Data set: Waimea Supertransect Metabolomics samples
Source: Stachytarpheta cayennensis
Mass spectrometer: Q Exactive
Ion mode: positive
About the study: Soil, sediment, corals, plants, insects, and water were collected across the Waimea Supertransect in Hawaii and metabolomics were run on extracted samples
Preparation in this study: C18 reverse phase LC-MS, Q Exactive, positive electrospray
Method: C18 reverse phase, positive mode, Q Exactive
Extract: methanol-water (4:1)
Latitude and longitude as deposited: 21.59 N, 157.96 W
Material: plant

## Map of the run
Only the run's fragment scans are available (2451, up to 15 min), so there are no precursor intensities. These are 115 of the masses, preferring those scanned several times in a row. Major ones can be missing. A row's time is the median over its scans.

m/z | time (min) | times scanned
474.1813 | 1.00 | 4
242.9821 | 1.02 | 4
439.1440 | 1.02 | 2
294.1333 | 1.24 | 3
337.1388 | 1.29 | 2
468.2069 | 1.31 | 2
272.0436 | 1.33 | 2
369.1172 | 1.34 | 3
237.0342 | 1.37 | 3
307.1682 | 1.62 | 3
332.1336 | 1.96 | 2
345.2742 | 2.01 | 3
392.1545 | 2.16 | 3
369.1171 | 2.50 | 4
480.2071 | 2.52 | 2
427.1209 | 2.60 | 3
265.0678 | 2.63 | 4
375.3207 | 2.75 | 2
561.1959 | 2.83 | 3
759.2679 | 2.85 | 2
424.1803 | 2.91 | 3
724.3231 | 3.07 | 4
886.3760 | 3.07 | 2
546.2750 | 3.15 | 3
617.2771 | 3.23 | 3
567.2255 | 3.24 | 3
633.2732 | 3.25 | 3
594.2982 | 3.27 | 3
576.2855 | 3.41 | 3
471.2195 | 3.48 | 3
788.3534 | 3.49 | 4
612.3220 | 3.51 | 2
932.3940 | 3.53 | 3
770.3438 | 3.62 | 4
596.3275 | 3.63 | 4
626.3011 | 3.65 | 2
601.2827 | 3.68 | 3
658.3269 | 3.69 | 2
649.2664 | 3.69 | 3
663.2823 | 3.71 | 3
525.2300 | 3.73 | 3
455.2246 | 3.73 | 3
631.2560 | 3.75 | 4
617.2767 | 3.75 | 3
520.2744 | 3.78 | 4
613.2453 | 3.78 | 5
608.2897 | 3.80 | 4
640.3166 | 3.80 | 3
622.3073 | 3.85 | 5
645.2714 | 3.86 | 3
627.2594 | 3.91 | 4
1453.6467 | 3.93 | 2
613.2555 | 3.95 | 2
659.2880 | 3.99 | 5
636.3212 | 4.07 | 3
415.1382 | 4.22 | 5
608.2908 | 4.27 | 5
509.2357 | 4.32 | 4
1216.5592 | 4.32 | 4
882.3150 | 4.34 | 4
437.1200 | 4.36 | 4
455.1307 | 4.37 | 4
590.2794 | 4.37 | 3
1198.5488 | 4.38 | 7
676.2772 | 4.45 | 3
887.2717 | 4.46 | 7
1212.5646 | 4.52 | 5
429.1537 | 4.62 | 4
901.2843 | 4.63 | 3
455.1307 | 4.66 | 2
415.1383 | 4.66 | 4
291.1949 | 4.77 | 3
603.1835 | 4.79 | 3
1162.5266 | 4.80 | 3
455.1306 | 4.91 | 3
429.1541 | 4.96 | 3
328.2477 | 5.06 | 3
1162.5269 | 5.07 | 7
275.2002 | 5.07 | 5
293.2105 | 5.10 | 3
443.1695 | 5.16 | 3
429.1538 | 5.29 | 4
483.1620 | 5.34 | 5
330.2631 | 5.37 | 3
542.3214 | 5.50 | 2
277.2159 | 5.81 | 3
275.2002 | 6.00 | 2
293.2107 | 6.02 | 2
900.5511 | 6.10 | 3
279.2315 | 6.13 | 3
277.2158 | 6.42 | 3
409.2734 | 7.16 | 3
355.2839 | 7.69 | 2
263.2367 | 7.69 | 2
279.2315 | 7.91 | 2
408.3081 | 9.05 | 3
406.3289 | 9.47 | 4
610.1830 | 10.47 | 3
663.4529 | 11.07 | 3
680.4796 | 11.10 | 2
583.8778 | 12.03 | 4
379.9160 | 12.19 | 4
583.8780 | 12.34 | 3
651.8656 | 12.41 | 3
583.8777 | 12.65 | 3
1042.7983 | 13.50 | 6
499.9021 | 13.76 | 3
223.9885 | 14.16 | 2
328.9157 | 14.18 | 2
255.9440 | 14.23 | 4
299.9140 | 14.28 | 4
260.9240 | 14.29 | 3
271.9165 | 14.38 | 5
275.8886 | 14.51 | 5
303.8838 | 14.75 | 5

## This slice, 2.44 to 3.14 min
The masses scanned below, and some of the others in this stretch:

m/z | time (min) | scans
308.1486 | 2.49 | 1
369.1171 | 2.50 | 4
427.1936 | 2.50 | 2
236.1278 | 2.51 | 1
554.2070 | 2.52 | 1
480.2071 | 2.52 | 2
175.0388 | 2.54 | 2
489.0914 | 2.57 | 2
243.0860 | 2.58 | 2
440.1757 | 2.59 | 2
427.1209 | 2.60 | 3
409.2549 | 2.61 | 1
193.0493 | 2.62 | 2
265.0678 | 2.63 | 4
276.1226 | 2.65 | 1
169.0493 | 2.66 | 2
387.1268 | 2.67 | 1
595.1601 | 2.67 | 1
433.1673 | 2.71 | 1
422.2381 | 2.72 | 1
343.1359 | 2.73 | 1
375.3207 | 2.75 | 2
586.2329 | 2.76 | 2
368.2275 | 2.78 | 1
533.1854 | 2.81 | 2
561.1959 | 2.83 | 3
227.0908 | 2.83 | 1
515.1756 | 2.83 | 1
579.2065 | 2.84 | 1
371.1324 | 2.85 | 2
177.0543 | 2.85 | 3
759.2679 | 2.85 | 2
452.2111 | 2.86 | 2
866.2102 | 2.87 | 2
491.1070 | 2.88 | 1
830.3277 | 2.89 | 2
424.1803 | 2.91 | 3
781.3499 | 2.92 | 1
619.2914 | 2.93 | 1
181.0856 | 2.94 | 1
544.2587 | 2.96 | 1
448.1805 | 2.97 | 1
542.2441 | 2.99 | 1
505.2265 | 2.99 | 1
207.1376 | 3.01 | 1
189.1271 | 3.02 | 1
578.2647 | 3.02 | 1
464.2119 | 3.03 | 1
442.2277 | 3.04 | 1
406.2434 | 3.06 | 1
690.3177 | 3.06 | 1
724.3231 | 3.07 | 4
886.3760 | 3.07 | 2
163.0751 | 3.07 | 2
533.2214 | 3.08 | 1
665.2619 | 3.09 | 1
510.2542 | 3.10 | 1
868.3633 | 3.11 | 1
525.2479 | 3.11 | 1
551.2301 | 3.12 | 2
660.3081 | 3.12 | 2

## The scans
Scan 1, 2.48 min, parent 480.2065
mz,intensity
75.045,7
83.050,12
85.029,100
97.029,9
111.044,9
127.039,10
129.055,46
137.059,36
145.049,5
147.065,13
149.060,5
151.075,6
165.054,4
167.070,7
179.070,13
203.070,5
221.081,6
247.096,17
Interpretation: C20H30O12, seen as [M+NH4]+. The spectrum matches Verbasoside, OCC1OC(OCCc2ccc(O)c(O)c2)C(O)C(OC2OC(C)C(O)C(O)C2O)C1O (MSI level 2). Regioisomers cannot be ruled out by MS2. (Organooxygen compounds).
Peaks:
m/z 75.045 C3H7O2+
m/z 83.050 C5H7O+
m/z 85.029 C4H5O2+
m/z 97.029 C5H5O2+
m/z 111.044 C6H7O2+
m/z 127.039 C6H7O3+
m/z 129.055 C6H9O3+
m/z 137.059 C8H9O2+
m/z 145.049 C6H9O4+
m/z 147.065 C6H11O4+
m/z 167.070 C9H11O3+
m/z 179.070 C10H11O3+
m/z 203.070 C12H11O3+
m/z 221.081 C12H13O4+

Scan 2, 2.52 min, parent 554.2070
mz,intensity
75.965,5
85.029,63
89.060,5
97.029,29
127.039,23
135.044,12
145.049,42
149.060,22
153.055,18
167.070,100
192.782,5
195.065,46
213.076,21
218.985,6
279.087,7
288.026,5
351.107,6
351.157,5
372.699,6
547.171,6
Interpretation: Likely formula C22H32O15 ([M+NH4]+, ion C22H36NO15+).
Peaks:
m/z 85.029 C4H5O2+
m/z 89.060 C4H9O2+
m/z 97.029 C5H5O2+
m/z 127.039 C6H7O3+
m/z 135.044 C8H7O2+
m/z 145.049 C6H9O4+
m/z 149.060 C9H9O2+
m/z 153.055 C8H9O3+
m/z 167.070 C9H11O3+
m/z 195.065 C10H11O4+
m/z 213.076 C10H13O5+
m/z 279.087 C14H15O6+

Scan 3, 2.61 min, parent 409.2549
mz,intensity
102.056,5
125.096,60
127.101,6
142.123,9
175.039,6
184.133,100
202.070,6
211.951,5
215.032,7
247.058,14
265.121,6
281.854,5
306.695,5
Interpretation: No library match. Formula: undetermined. Low-mass fragments fit 142.123 C8H16NO+, 125.096 C8H13O+, 102.056 C4H8NO2+.

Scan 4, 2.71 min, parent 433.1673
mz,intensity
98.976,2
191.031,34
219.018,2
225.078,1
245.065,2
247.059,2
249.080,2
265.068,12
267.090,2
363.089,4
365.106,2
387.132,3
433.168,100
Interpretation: Likely formula C17H30O11 ([M+Na]+, ion C17H30NaO11+). Likely class: Fatty Acyls. This ion alone may not settle the call.
Peaks:
m/z 245.065 C10H13O7+
m/z 363.089 C12H20NaO11+
m/z 365.106 C12H22NaO11+
m/z 433.168 precursor

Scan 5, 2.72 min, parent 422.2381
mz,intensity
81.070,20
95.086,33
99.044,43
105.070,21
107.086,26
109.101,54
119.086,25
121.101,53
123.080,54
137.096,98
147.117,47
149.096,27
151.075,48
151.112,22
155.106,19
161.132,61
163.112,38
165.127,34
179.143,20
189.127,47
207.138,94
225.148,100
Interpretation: Likely formula C19H32O9 ([M+NH4]+, ion C19H36NO9+).
Peaks:
m/z 81.070 C6H9+
m/z 95.086 C7H11+
m/z 99.044 C5H7O2+
m/z 105.070 C8H9+
m/z 107.086 C8H11+
m/z 109.101 C8H13+
m/z 119.086 C9H11+
m/z 121.101 C9H13+
m/z 123.080 C8H11O+
m/z 137.096 C9H13O+
m/z 147.117 C11H15+
m/z 149.096 C10H13O+
m/z 151.075 C9H11O2+
m/z 151.112 C10H15O+
m/z 155.106 C9H15O2+
m/z 161.132 C12H17+
m/z 163.112 C11H15O+
m/z 165.127 C11H17O+
m/z 179.143 C12H19O+
m/z 189.127 C13H17O+
m/z 207.138 C13H19O2+
m/z 225.148 C13H21O3+

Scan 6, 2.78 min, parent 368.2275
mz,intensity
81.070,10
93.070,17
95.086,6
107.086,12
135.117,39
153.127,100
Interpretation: Likely formula C16H30O8 ([M+NH4]+, ion C16H34NO8+).
Peaks:
m/z 81.070 C6H9+
m/z 93.070 C7H9+
m/z 95.086 C7H11+
m/z 107.086 C8H11+
m/z 135.117 C10H15+
m/z 153.127 C10H17O+

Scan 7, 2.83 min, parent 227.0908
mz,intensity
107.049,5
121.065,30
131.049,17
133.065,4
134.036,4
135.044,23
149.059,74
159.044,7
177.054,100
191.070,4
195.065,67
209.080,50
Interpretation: Likely formula C11H14O5 ([M+H]+, ion C11H15O5+). Likely class: Prenol lipids.
Peaks:
m/z 107.049 C7H7O+
m/z 121.065 C8H9O+
m/z 131.049 C9H7O+
m/z 133.065 C9H9O+
m/z 135.044 C8H7O2+
m/z 149.059 C9H9O2+
m/z 159.044 C10H7O2+
m/z 177.054 C10H9O3+
m/z 191.070 C11H11O3+
m/z 195.065 C10H11O4+
m/z 209.080 C11H13O4+

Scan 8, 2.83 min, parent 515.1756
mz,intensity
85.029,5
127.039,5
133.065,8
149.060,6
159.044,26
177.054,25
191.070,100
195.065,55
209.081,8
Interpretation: Composition C23H31O13+; not identified further.
Peaks:
m/z 85.029 C4H5O2+
m/z 127.039 C6H7O3+
m/z 133.065 C9H9O+
m/z 149.060 C9H9O2+
m/z 159.044 C10H7O2+
m/z 177.054 C10H9O3+
m/z 191.070 C11H11O3+
m/z 195.065 C10H11O4+
m/z 209.081 C11H13O4+

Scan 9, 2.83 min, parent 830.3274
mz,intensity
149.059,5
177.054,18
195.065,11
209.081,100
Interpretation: Likely formula C17H26O11 ([2M+NH4]+, ion C34H56NO22+). Likely class: Prenol lipids. This ion alone may not settle the call.
Peaks:
m/z 149.059 C9H9O2+
m/z 177.054 C10H9O3+
m/z 195.065 C10H11O4+
m/z 209.081 C11H13O4+

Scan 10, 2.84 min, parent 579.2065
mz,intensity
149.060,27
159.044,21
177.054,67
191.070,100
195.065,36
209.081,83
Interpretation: Composition C28H35O13+; not identified further. Likely class: Prenol lipids.
Peaks:
m/z 149.060 C9H9O2+
m/z 159.044 C10H7O2+
m/z 177.054 C10H9O3+
m/z 191.070 C11H11O3+
m/z 195.065 C10H11O4+
m/z 209.081 C11H13O4+

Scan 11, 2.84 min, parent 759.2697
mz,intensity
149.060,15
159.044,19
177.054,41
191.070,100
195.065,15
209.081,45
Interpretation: Formula only (level 4): C34H46O19, [M+H]+.
Peaks:
m/z 149.060 C9H9O2+
m/z 159.044 C10H7O2+
m/z 177.054 C10H9O3+
m/z 191.070 C11H11O3+
m/z 195.065 C10H11O4+
m/z 209.081 C11H13O4+

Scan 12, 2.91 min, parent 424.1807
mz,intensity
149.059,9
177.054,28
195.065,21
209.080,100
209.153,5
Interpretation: Elutes with scan 9, and together they fit one molecule, C17H26O11, as [2M+NH4]+ there and [M+NH4]+ here. The ion is then C17H30NO11+.
Peaks:
m/z 149.059 C9H9O2+
m/z 177.054 C10H9O3+
m/z 195.065 C10H11O4+
m/z 209.080 C11H13O4+
m/z 209.153 C13H21O2+
Structure candidates for C17H26O11 [M+NH4]+, most likely first:
Ipolamiide, COC(=O)C1=COC(OC2OC(CO)C(O)C(O)C2O)C2C(C)(O)CCC12O, p=0.29
5,9-epi-penstemoside, COC(=O)C1=COC(OC2OC(CO)C(O)C(O)C2O)C2C(C)CC(O)C12O, p=0.06
Shanzhiside methyl ester, COC(=O)C1=COC(OC2OC(CO)C(O)C(O)C2O)C2C1C(O)CC2(C)O, p=0.06
none of these, p=0.59

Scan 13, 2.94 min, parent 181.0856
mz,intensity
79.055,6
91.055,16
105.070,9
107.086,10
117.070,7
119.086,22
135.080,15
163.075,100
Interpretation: Likely formula C10H12O3 ([M+H]+, ion C10H13O3+).
Peaks:
m/z 79.055 C6H7+
m/z 91.055 C7H7+
m/z 105.070 C8H9+
m/z 107.086 C8H11+
m/z 117.070 C9H9+
m/z 119.086 C9H11+
m/z 135.080 C9H11O+
m/z 163.075 C10H11O2+

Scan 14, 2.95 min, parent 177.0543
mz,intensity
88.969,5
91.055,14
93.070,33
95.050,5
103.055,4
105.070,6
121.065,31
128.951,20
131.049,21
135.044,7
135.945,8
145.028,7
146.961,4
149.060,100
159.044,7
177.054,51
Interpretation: Composition C10H9O3+; not identified further. Likely class: Benzofurans.
Peaks:
m/z 91.055 C7H7+
m/z 93.070 C7H9+
m/z 95.050 C6H7O+
m/z 103.055 C8H7+
m/z 105.070 C8H9+
m/z 121.065 C8H9O+
m/z 131.049 C9H7O+
m/z 135.044 C8H7O2+
m/z 145.028 C9H5O2+
m/z 149.060 C9H9O2+
m/z 159.044 C10H7O2+
m/z 177.054 precursor

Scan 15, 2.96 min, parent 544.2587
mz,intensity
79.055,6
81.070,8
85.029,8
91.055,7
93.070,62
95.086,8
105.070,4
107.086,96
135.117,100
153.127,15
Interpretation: Ion formula probably C22H42NO14+. This ion alone may not settle the call.
Peaks:
m/z 79.055 C6H7+
m/z 81.070 C6H9+
m/z 85.029 C4H5O2+
m/z 91.055 C7H7+
m/z 93.070 C7H9+
m/z 95.086 C7H11+
m/z 105.070 C8H9+
m/z 107.086 C8H11+
m/z 135.117 C10H15+
m/z 153.127 C10H17O+

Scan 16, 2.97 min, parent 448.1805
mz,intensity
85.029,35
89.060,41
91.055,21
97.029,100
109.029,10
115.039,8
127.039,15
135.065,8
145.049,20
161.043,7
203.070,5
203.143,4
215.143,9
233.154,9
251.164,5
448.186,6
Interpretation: Likely formula C19H26O11 ([M+NH4]+, ion C19H30NO11+).
Peaks:
m/z 85.029 C4H5O2+
m/z 89.060 C4H9O2+
m/z 91.055 C7H7+
m/z 97.029 C5H5O2+
m/z 109.029 C6H5O2+
m/z 115.039 C5H7O3+
m/z 127.039 C6H7O3+
m/z 135.065 C5H11O4+
m/z 145.049 C6H9O4+
m/z 203.070 C12H11O3+
m/z 203.143 C14H19O+
m/z 215.143 C15H19O+
m/z 233.154 C15H21O2+
m/z 251.164 C15H23O3+
m/z 448.186 precursor

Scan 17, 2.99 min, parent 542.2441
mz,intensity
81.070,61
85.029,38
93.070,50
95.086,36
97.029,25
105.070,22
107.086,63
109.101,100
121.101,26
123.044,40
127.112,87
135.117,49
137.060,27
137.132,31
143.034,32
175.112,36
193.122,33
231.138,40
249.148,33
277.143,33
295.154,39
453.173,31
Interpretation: Likely formula C22H36O14 ([M+NH4]+, ion C22H40NO14+).
Peaks:
m/z 81.070 C6H9+
m/z 85.029 C4H5O2+
m/z 93.070 C7H9+
m/z 95.086 C7H11+
m/z 97.029 C5H5O2+
m/z 105.070 C8H9+
m/z 107.086 C8H11+
m/z 109.101 C8H13+
m/z 121.101 C9H13+
m/z 123.044 C7H7O2+
m/z 127.112 C8H15O+
m/z 135.117 C10H15+
m/z 137.060 C8H9O2+
m/z 137.132 C10H17+
m/z 143.034 C6H7O4+
m/z 175.112 C12H15O+
m/z 193.122 C12H17O2+
m/z 231.138 C15H19O2+
m/z 249.148 C15H21O3+
m/z 277.143 C16H21O4+
m/z 295.154 C16H23O5+

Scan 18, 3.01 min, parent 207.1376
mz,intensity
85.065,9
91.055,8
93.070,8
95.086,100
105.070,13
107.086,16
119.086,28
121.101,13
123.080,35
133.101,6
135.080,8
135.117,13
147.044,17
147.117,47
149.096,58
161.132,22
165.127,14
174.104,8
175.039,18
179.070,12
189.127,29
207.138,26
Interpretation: Composition C13H19O2+; not identified further.
Peaks:
m/z 85.065 C5H9O+
m/z 91.055 C7H7+
m/z 93.070 C7H9+
m/z 95.086 C7H11+
m/z 105.070 C8H9+
m/z 107.086 C8H11+
m/z 119.086 C9H11+
m/z 121.101 C9H13+
m/z 123.080 C8H11O+
m/z 133.101 C10H13+
m/z 135.080 C9H11O+
m/z 135.117 C10H15+
m/z 147.117 C11H15+
m/z 149.096 C10H13O+
m/z 161.132 C12H17+
m/z 165.127 C11H17O+
m/z 189.127 C13H17O+
m/z 207.138 precursor

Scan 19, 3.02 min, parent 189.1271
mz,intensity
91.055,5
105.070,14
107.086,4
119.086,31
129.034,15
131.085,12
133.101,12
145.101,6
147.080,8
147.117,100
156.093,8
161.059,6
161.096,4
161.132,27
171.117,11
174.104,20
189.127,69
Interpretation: Composition C13H17O+; not identified further.
Peaks:
m/z 91.055 C7H7+
m/z 105.070 C8H9+
m/z 107.086 C8H11+
m/z 119.086 C9H11+
m/z 131.085 C10H11+
m/z 133.101 C10H13+
m/z 145.101 C11H13+
m/z 147.080 C10H11O+
m/z 147.117 C11H15+
m/z 161.096 C11H13O+
m/z 161.132 C12H17+
m/z 171.117 C13H15+
m/z 174.104 C12H14O+•
m/z 189.127 precursor

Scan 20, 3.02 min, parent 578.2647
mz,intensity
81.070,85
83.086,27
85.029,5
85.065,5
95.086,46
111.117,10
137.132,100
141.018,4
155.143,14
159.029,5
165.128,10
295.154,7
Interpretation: Composition C22H44NO16+; not identified further. This ion alone may not settle the call.
Peaks:
m/z 81.070 C6H9+
m/z 83.086 C6H11+
m/z 85.029 C4H5O2+
m/z 85.065 C5H9O+
m/z 95.086 C7H11+
m/z 111.117 C8H15+
m/z 137.132 C10H17+
m/z 141.018 C6H5O4+
m/z 155.143 C10H19O+
m/z 159.029 C6H7O5+
m/z 165.128 C11H17O+
m/z 295.154 C16H23O5+

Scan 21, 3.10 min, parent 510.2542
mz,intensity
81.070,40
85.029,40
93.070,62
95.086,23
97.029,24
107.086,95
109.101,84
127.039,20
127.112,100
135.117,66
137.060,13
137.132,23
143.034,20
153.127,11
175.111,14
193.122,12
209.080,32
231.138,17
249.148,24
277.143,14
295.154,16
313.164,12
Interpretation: Likely formula C22H36O12 ([M+NH4]+, ion C22H40NO12+).
Peaks:
m/z 81.070 C6H9+
m/z 85.029 C4H5O2+
m/z 93.070 C7H9+
m/z 95.086 C7H11+
m/z 97.029 C5H5O2+
m/z 107.086 C8H11+
m/z 109.101 C8H13+
m/z 127.039 C6H7O3+
m/z 127.112 C8H15O+
m/z 135.117 C10H15+
m/z 137.060 C8H9O2+
m/z 137.132 C10H17+
m/z 143.034 C6H7O4+
m/z 153.127 C10H17O+
m/z 175.111 C12H15O+
m/z 193.122 C12H17O2+
m/z 209.080 C11H13O4+
m/z 231.138 C15H19O2+
m/z 249.148 C15H21O3+
m/z 277.143 C16H21O4+
m/z 313.164 C16H25O6+

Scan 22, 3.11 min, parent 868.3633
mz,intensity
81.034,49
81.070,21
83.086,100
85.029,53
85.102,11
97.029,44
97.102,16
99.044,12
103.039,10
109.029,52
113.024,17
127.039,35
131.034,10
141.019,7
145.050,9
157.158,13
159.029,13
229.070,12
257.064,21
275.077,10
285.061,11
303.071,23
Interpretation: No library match. Formula: undetermined. Low-mass fragments fit 159.029 C6H7O5+, 157.158 C10H21O+, 145.050 C6H9O4+, 141.019 C6H5O4+, 131.034 C5H7O4+, 127.039 C6H7O3+, 113.024 C5H5O3+, 109.029 C6H5O2+, 103.039 C4H7O3+, 99.044 C5H7O2+, 97.102 C7H13+, 97.029 C5H5O2+, 85.029 C4H5O2+, 83.086 C6H11+, 81.070 C6H9+, 81.034 C5H5O+.

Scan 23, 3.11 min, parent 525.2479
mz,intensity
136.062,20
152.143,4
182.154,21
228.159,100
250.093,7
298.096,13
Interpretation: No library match. Formula candidates: C23H37N6O6S+, score 0.09. Low-mass fragments fit 136.062 C5H6N5+.

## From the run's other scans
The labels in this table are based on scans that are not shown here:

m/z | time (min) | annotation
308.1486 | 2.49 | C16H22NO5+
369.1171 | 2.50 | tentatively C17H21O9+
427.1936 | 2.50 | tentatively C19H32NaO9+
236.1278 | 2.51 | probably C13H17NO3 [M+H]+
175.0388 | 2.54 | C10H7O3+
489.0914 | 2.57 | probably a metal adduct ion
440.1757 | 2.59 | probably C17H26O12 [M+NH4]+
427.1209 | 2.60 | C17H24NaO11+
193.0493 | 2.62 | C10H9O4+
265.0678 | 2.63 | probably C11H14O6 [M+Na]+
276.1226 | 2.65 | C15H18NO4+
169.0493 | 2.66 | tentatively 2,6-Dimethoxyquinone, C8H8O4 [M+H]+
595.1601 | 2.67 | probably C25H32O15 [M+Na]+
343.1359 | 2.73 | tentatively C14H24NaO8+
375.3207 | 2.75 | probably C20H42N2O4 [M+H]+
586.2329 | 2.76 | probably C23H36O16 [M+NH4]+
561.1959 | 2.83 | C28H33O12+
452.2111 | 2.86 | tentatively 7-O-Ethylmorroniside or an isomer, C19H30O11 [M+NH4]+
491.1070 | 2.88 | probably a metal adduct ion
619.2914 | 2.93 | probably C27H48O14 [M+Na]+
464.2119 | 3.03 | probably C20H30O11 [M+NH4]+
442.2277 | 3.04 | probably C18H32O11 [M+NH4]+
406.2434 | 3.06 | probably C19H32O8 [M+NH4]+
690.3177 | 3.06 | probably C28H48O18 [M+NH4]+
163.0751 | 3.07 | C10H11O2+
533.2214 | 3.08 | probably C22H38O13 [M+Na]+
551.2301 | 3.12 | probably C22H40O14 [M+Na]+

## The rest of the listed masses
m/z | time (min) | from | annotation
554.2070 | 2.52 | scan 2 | probably C22H32O15 [M+NH4]+
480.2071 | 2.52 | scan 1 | putatively Verbasoside or an isomer, C20H30O12 [M+NH4]+
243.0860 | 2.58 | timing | probably [M+H]+ of the molecule that gives 265.0678 (C11H14O6)
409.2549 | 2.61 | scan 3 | not assigned
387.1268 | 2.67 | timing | probably [M+H-2H2O]+ of the molecule that gives 440.1757 (C17H26O12)
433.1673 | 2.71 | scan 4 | probably C17H30O11 [M+Na]+
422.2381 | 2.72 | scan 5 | probably C19H32O9 [M+NH4]+
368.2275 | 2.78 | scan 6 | probably C16H30O8 [M+NH4]+
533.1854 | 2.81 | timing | probably [M+H-2H2O]+ of the molecule that gives 586.2329 (C23H36O16)
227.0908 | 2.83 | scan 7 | probably C11H14O5 [M+H]+
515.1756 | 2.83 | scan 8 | C23H31O13+
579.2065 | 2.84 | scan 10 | C28H35O13+
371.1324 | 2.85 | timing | probably [M+H-2H2O]+ of the molecule that gives 424.1803 (C17H26O11)
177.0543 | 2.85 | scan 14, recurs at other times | C10H9O3+ (perhaps background, or a peak's tail)
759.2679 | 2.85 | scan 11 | probably C34H46O19 [M+H]+
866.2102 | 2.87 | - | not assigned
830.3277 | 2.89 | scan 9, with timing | probably [2M+NH4]+ of the molecule that gives 424.1803 (C17H26O11)
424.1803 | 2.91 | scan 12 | probably C17H26O11 [M+NH4]+
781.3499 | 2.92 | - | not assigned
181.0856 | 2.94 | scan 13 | probably C10H12O3 [M+H]+
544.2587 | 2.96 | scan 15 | tentatively C22H42NO14+
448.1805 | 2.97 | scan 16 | probably C19H26O11 [M+NH4]+
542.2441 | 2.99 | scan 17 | probably C22H36O14 [M+NH4]+
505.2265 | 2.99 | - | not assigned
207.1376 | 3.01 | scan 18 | C13H19O2+
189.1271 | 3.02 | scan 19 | C13H17O+
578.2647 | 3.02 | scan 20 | probably C22H44NO16+
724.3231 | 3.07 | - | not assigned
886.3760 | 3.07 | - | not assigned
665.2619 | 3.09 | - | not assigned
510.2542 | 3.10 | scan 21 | probably C22H36O12 [M+NH4]+
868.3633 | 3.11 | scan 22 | not assigned
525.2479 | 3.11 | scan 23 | not assigned
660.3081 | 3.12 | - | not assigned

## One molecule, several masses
- At 2.59 min, 2 masses probably come from one molecule, C17H26O12: 440.1757 [M+NH4]+ and 387.1268 [M+H-2H2O]+.
- At 2.63 min, 2 masses probably come from one molecule, C11H14O6: 265.0678 [M+Na]+ and 243.0860 [M+H]+.
- At 2.76 min, 2 masses probably come from one molecule, C23H36O16: 586.2329 [M+NH4]+ and 533.1854 [M+H-2H2O]+.
- At 2.91 min, 3 masses probably come from one molecule, C17H26O11: 424.1803 [M+NH4]+, 371.1324 [M+H-2H2O]+ and 830.3277 [2M+NH4]+.